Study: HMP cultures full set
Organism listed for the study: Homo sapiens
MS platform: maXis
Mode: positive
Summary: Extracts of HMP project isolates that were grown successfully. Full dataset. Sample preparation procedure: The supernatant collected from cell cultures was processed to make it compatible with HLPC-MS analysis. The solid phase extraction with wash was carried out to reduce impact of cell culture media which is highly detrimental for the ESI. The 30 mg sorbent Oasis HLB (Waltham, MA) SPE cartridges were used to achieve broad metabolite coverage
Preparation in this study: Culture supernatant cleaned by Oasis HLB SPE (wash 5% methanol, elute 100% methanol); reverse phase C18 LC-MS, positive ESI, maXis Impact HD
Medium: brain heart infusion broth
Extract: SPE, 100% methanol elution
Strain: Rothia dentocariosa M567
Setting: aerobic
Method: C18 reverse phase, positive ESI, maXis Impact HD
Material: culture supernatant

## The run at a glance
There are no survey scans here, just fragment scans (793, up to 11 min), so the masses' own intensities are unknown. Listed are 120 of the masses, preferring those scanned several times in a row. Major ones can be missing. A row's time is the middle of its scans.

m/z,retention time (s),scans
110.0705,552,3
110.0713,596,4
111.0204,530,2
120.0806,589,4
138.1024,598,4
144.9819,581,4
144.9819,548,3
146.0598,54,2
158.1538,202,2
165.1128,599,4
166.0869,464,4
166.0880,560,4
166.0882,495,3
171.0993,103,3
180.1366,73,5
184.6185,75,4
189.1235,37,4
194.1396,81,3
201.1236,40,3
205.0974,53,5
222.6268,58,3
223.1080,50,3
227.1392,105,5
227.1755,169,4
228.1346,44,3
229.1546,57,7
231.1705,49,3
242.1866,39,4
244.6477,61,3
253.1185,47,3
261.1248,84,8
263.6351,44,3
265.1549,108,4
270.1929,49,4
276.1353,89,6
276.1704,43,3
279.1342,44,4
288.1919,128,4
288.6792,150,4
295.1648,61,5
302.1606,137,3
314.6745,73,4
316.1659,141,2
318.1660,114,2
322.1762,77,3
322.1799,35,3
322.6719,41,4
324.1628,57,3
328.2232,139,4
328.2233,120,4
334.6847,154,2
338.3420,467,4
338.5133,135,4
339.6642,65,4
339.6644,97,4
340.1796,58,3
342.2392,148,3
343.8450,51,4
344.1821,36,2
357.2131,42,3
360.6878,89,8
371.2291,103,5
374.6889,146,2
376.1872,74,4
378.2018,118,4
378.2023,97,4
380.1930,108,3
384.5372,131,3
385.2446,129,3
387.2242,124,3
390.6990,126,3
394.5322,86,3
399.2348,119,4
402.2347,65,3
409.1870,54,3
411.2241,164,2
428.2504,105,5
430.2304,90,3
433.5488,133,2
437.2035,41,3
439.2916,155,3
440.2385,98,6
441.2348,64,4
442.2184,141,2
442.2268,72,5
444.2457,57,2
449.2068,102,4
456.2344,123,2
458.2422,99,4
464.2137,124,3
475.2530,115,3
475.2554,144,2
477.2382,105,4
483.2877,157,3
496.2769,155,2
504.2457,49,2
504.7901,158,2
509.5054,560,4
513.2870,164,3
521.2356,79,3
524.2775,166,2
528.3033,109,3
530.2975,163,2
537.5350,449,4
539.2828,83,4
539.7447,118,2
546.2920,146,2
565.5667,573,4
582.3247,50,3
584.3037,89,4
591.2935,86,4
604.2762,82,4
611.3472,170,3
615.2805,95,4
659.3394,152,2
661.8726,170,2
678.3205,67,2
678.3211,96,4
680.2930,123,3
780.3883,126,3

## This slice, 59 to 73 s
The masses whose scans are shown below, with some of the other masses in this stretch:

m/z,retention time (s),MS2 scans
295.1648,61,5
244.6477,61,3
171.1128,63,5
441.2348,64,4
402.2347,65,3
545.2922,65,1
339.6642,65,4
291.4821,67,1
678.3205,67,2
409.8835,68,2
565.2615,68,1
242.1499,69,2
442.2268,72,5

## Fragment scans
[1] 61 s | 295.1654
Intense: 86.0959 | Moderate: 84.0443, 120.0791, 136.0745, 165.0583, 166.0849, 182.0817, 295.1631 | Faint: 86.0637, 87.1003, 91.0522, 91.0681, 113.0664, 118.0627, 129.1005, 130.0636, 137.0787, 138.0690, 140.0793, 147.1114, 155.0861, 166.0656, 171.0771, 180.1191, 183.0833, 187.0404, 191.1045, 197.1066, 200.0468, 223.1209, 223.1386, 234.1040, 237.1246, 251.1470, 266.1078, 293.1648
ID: [M+H]+ of C15H22N2O4; a weak lead is H-Leu-Tyr-OH, CC(C)CC(N)C(=O)NC(Cc1ccc(O)cc1)C(=O)O or something close to it. Estimated probability 0.52.
Fragment ions: 295.1631 precursor | 182.0817 C9H12NO3+ | 166.0849 C9H12NO2+ | 136.0745 C8H10NO+ | 86.0959 C5H12N+ | 84.0443 C4H6NO+

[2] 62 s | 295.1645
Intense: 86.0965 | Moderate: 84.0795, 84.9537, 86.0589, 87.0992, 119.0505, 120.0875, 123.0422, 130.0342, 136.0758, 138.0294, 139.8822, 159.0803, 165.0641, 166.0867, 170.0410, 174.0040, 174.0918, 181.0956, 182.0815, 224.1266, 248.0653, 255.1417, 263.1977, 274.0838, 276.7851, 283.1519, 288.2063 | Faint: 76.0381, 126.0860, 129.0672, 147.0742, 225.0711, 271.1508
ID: [M+H]+ of C15H22N2O4; a weak lead is H-Leu-Tyr-OH, CC(C)CC(N)C(=O)NC(Cc1ccc(O)cc1)C(=O)O or something close to it. Estimated probability 0.58.
Fragment ions: 224.1266 C12H18NO3+ loss of C3H5NO | 182.0815 C9H12NO3+ | 181.0956 C9H13N2O2+ | 174.0918 C11H12NO+ | 166.0867 C9H12NO2+ | 165.0641 C8H9N2O2+ | 159.0803 C11H11O+ | 136.0758 C8H10NO+ | 86.0965 C5H12N+ | 86.0589 C4H8NO+ | 84.0795 C5H10N+ | 76.0381 C2H6NO2+
Structure candidates for C15H22N2O4 [M+H]+, most likely first: H-Leu-Tyr-OH, CC(C)CC(N)C(=O)NC(Cc1ccc(O)cc1)C(=O)O, p=21% | Ile-Tyr, CCC(C)C(N)C(=O)NC(Cc1ccc(O)cc1)C(=O)O, p=11% | other, p=68%

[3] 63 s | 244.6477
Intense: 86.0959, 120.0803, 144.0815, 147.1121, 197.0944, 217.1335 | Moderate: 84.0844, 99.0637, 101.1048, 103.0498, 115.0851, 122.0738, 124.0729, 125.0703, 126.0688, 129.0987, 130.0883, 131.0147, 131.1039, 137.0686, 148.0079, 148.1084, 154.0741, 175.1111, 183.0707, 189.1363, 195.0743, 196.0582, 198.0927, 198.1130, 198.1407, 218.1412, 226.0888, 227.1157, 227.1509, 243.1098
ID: Unknown.

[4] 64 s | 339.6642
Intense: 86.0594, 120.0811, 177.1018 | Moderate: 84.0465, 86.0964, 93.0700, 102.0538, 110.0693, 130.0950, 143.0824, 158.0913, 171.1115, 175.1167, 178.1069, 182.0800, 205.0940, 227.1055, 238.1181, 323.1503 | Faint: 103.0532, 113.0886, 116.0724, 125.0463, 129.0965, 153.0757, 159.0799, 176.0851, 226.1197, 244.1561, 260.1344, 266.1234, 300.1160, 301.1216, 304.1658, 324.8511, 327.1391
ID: Small ions: 102.0538 C4H8NO2+, 93.0700 C7H9+, 86.0964 C5H12N+, 86.0594 C4H8NO+.

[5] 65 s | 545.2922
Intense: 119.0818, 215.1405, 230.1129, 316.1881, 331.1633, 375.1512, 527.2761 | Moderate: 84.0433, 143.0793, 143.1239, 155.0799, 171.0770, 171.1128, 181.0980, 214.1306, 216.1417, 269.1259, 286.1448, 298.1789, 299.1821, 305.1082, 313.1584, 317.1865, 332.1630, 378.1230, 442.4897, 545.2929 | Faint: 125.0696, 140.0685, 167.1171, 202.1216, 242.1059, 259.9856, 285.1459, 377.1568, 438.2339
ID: Ion C23H41N6O9+, likely [M+H]+ of C23H40N6O9; structure open. Estimated probability 0.79.
Fragment ions: 545.2929 precursor | 438.2339 C20H32N5O6+ | 378.1230 C12H20N5O9+ | 375.1512 C14H23N4O8+ | 331.1633 C15H25NO7+• | 317.1865 C18H25N2O3+ | 313.1584 C11H25N2O8+ | 305.1082 C10H17N4O7+ | 298.1789 C19H24NO2+ | 286.1448 C17H20NO3+ | 230.1129 C9H16N3O4+ | 215.1405 C13H17N3+• | 202.1216 C13H16NO+ | 181.0980 C9H13N2O2+ | 171.1128 C8H15N2O2+ | 171.0770 C7H11N2O3+ | 167.1171 C9H15N2O+ | 125.0696 C6H9N2O+ | 119.0818 C4H11N2O2+ | 84.0433 C4H6NO+
Structure candidates for C23H40N6O9 [M+H]+, most likely first: CC(C)C(NC(=O)C1CCCN1C(=O)C(NC(=O)C(CCC(N)=O)NC(=O)C(N)C(C)O)C(C)O)C(=O)O (in silico), p=12% | other, p=88%

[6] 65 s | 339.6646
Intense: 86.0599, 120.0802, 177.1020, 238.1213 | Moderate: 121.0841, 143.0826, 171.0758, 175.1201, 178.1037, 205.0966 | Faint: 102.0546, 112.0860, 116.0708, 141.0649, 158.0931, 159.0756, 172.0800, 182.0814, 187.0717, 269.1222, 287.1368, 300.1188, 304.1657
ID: Small ions: 86.0599 C4H8NO+.

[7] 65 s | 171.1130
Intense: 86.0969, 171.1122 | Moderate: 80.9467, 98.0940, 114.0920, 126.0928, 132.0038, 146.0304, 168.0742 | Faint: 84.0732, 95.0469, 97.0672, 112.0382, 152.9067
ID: Ion C8H15N2O2+, likely [M+H]+ of C8H14N2O2; structure open.

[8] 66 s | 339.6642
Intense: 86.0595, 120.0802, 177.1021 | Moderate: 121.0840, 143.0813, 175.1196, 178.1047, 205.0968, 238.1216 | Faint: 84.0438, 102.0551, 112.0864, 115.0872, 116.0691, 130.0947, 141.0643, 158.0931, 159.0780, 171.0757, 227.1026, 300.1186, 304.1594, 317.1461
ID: Small ions: 86.0595 C4H8NO+.

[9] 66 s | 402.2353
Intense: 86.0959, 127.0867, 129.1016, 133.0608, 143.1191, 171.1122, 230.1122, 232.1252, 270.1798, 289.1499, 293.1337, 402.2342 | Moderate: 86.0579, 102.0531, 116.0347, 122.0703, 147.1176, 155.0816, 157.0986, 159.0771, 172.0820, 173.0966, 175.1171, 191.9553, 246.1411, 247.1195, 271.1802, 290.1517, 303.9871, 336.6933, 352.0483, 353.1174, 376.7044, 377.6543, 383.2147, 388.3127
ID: Ion formula probably C17H32N5O6+. This scan alone may not settle the call. Estimated probability 0.82.
Fragment ions: 383.2147 C17H29N5O5+• | 289.1499 C11H21N4O5+ | 270.1798 C13H24N3O3+ | 247.1195 C14H17NO3+• | 230.1122 C9H16N3O4+ | 175.1171 C6H15N4O2+ | 173.0966 C12H13O+ | 172.0820 C5H10N5O2+ | 171.1122 C8H15N2O2+ | 159.0771 C6H11N2O3+ | 155.0816 C7H11N2O2+ | 147.1176 C11H15+ | 133.0608 C4H9N2O3+ | 129.1016 C6H13N2O+ | 127.0867 C6H11N2O+ | 122.0703 C6H8N3+ | 116.0347 C4H6NO3+ | 86.0959 C5H12N+

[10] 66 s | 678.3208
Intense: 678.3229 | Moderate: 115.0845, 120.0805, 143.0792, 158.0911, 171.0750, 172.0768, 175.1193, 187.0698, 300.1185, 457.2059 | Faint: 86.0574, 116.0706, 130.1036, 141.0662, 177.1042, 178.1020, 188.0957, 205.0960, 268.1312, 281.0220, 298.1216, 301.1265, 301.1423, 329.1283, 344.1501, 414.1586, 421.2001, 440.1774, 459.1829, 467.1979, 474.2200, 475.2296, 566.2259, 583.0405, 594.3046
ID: Ion formula probably C29H44N9O10+. This scan alone may not settle the call. Estimated probability 0.78.
Fragment ions: 678.3229 precursor | 205.0960 C11H13N2O2+ | 187.0698 C7H11N2O4+ | 175.1193 C6H15N4O2+ | 171.0750 C7H11N2O3+ | 158.0911 C6H12N3O2+ | 141.0662 C6H9N2O2+ | 116.0706 C5H10NO2+

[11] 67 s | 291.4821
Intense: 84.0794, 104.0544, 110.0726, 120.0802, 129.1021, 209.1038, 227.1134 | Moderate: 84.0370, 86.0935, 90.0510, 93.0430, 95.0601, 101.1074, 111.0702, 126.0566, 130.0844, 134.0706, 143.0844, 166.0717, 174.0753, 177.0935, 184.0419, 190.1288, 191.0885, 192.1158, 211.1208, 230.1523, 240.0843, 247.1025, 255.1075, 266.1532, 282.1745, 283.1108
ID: Small ions: 84.0794 C5H10N+. Possible markers: 84.0794 (lysine or pipecolate immonium).

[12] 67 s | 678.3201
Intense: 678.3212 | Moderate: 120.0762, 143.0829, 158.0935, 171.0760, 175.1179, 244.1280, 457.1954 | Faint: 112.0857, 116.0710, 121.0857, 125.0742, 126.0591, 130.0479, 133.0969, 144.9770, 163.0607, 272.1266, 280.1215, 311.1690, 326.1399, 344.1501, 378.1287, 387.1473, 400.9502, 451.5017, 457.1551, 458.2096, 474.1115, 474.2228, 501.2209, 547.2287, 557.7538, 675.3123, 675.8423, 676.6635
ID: Ion formula probably C29H44N9O10+. This scan alone may not settle the call. Estimated probability 0.80.
Fragment ions: 678.3212 precursor | 474.1115 C21H20N3O10+ | 175.1179 C6H15N4O2+ | 171.0760 C7H11N2O3+ | 144.9770 C4HO6+ | 133.0969 C5H13N2O2+ | 121.0857 C5H13O3+ | 116.0710 C5H10NO2+ | 112.0857 C5H10N3+

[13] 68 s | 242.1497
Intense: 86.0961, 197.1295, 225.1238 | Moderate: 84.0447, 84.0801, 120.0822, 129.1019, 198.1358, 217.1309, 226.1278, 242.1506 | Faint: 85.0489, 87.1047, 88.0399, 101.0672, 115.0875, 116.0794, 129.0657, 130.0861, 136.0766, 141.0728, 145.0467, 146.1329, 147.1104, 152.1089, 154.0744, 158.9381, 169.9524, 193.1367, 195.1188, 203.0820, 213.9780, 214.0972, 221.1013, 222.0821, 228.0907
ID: [M+H]+ of C11H19N3O3; a weak lead is CC(C)CC1NC(=O)C(CCC(N)=O)NC1=O or something close to it. Estimated probability 0.60. Likely class: Carboxylic acids and derivatives.
Fragment ions: 242.1506 precursor | 225.1238 C11H17N2O3+ loss of NH3 | 129.1019 C6H13N2O+ | 86.0961 C5H12N+ | 84.0801 C5H10N+ | 84.0447 C4H6NO+

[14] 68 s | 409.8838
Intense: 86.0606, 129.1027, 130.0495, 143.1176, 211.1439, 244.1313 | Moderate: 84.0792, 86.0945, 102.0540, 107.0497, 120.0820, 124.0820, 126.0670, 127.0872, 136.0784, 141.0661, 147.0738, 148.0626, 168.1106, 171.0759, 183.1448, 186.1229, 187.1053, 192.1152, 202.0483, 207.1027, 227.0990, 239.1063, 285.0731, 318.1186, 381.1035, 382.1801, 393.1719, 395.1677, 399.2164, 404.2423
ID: Small ions: 130.0495 C5H8NO3+, 129.1027 C6H13N2O+, 127.0872 C6H11N2O+, 107.0497 C7H7O+, 102.0540 C4H8NO2+, 86.0606 C4H8NO+.

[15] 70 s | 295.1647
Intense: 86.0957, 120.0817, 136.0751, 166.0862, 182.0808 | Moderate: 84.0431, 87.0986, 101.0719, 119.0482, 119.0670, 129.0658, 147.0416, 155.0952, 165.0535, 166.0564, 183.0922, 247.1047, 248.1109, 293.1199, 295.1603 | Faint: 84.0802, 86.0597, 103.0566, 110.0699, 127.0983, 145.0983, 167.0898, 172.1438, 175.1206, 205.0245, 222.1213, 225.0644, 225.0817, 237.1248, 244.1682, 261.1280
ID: [M+H]+ of C15H22N2O4; probably H-Leu-Tyr-OH, CC(C)CC(N)C(=O)NC(Cc1ccc(O)cc1)C(=O)O or a near isomer. Estimated probability 0.82.
Fragment ions: 183.0922 C12H11N2+ | 182.0808 C9H12NO3+ | 166.0862 C9H12NO2+ | 165.0535 C9H9O3+ | 136.0751 C8H10NO+ | 129.0658 C5H9N2O2+ | 119.0482 C8H7O+ | 101.0719 C4H9N2O+ | 86.0957 C5H12N+ | 84.0802 C5H10N+ | 84.0431 C4H6NO+
Structure candidates for C15H22N2O4 [M+H]+, most likely first: H-Leu-Tyr-OH, CC(C)CC(N)C(=O)NC(Cc1ccc(O)cc1)C(=O)O, p=32% | Ile-Tyr, CCC(C)C(N)C(=O)NC(Cc1ccc(O)cc1)C(=O)O, p=28% | other, p=40%

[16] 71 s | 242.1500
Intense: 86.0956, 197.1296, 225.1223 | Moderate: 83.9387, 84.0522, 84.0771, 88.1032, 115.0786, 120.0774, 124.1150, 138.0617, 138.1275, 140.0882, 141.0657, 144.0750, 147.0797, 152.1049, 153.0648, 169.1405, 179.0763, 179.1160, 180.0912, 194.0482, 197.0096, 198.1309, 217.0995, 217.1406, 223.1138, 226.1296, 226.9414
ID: Ion C11H20N3O3+, likely [M+H]+ of C11H19N3O3; structure open. Estimated probability 0.81. Likely class: Carboxylic acids and derivatives.
Fragment ions: 226.1296 C11H18N2O3+• | 225.1223 C11H17N2O3+ loss of NH3 | 179.1160 C10H15N2O+ loss of CH5NO2 | 153.0648 C7H9N2O2+ loss of C4H11NO | 147.0797 C10H11O+ | 141.0657 C6H9N2O2+ | 138.1275 C9H16N+ | 86.0956 C5H12N+

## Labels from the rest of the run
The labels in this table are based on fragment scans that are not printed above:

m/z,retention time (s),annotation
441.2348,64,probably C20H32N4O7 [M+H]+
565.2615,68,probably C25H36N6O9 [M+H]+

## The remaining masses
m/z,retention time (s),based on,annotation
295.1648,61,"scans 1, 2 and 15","likely H-Leu-Tyr-OH or an isomer, C15H22N2O4 [M+H]+"
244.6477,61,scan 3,unassigned
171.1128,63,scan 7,probably C8H14N2O2 [M+H]+
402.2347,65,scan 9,tentatively C17H32N5O6+
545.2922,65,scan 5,probably C23H40N6O9 [M+H]+
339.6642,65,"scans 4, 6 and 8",unassigned
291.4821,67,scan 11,unassigned
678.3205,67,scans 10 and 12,tentatively C29H44N9O10+
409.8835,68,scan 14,unassigned
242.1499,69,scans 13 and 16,"tentatively CC(C)CC1NC(=O)C(CCC(N)=O)NC1=O or an isomer, C11H19N3O3 [M+H]+"
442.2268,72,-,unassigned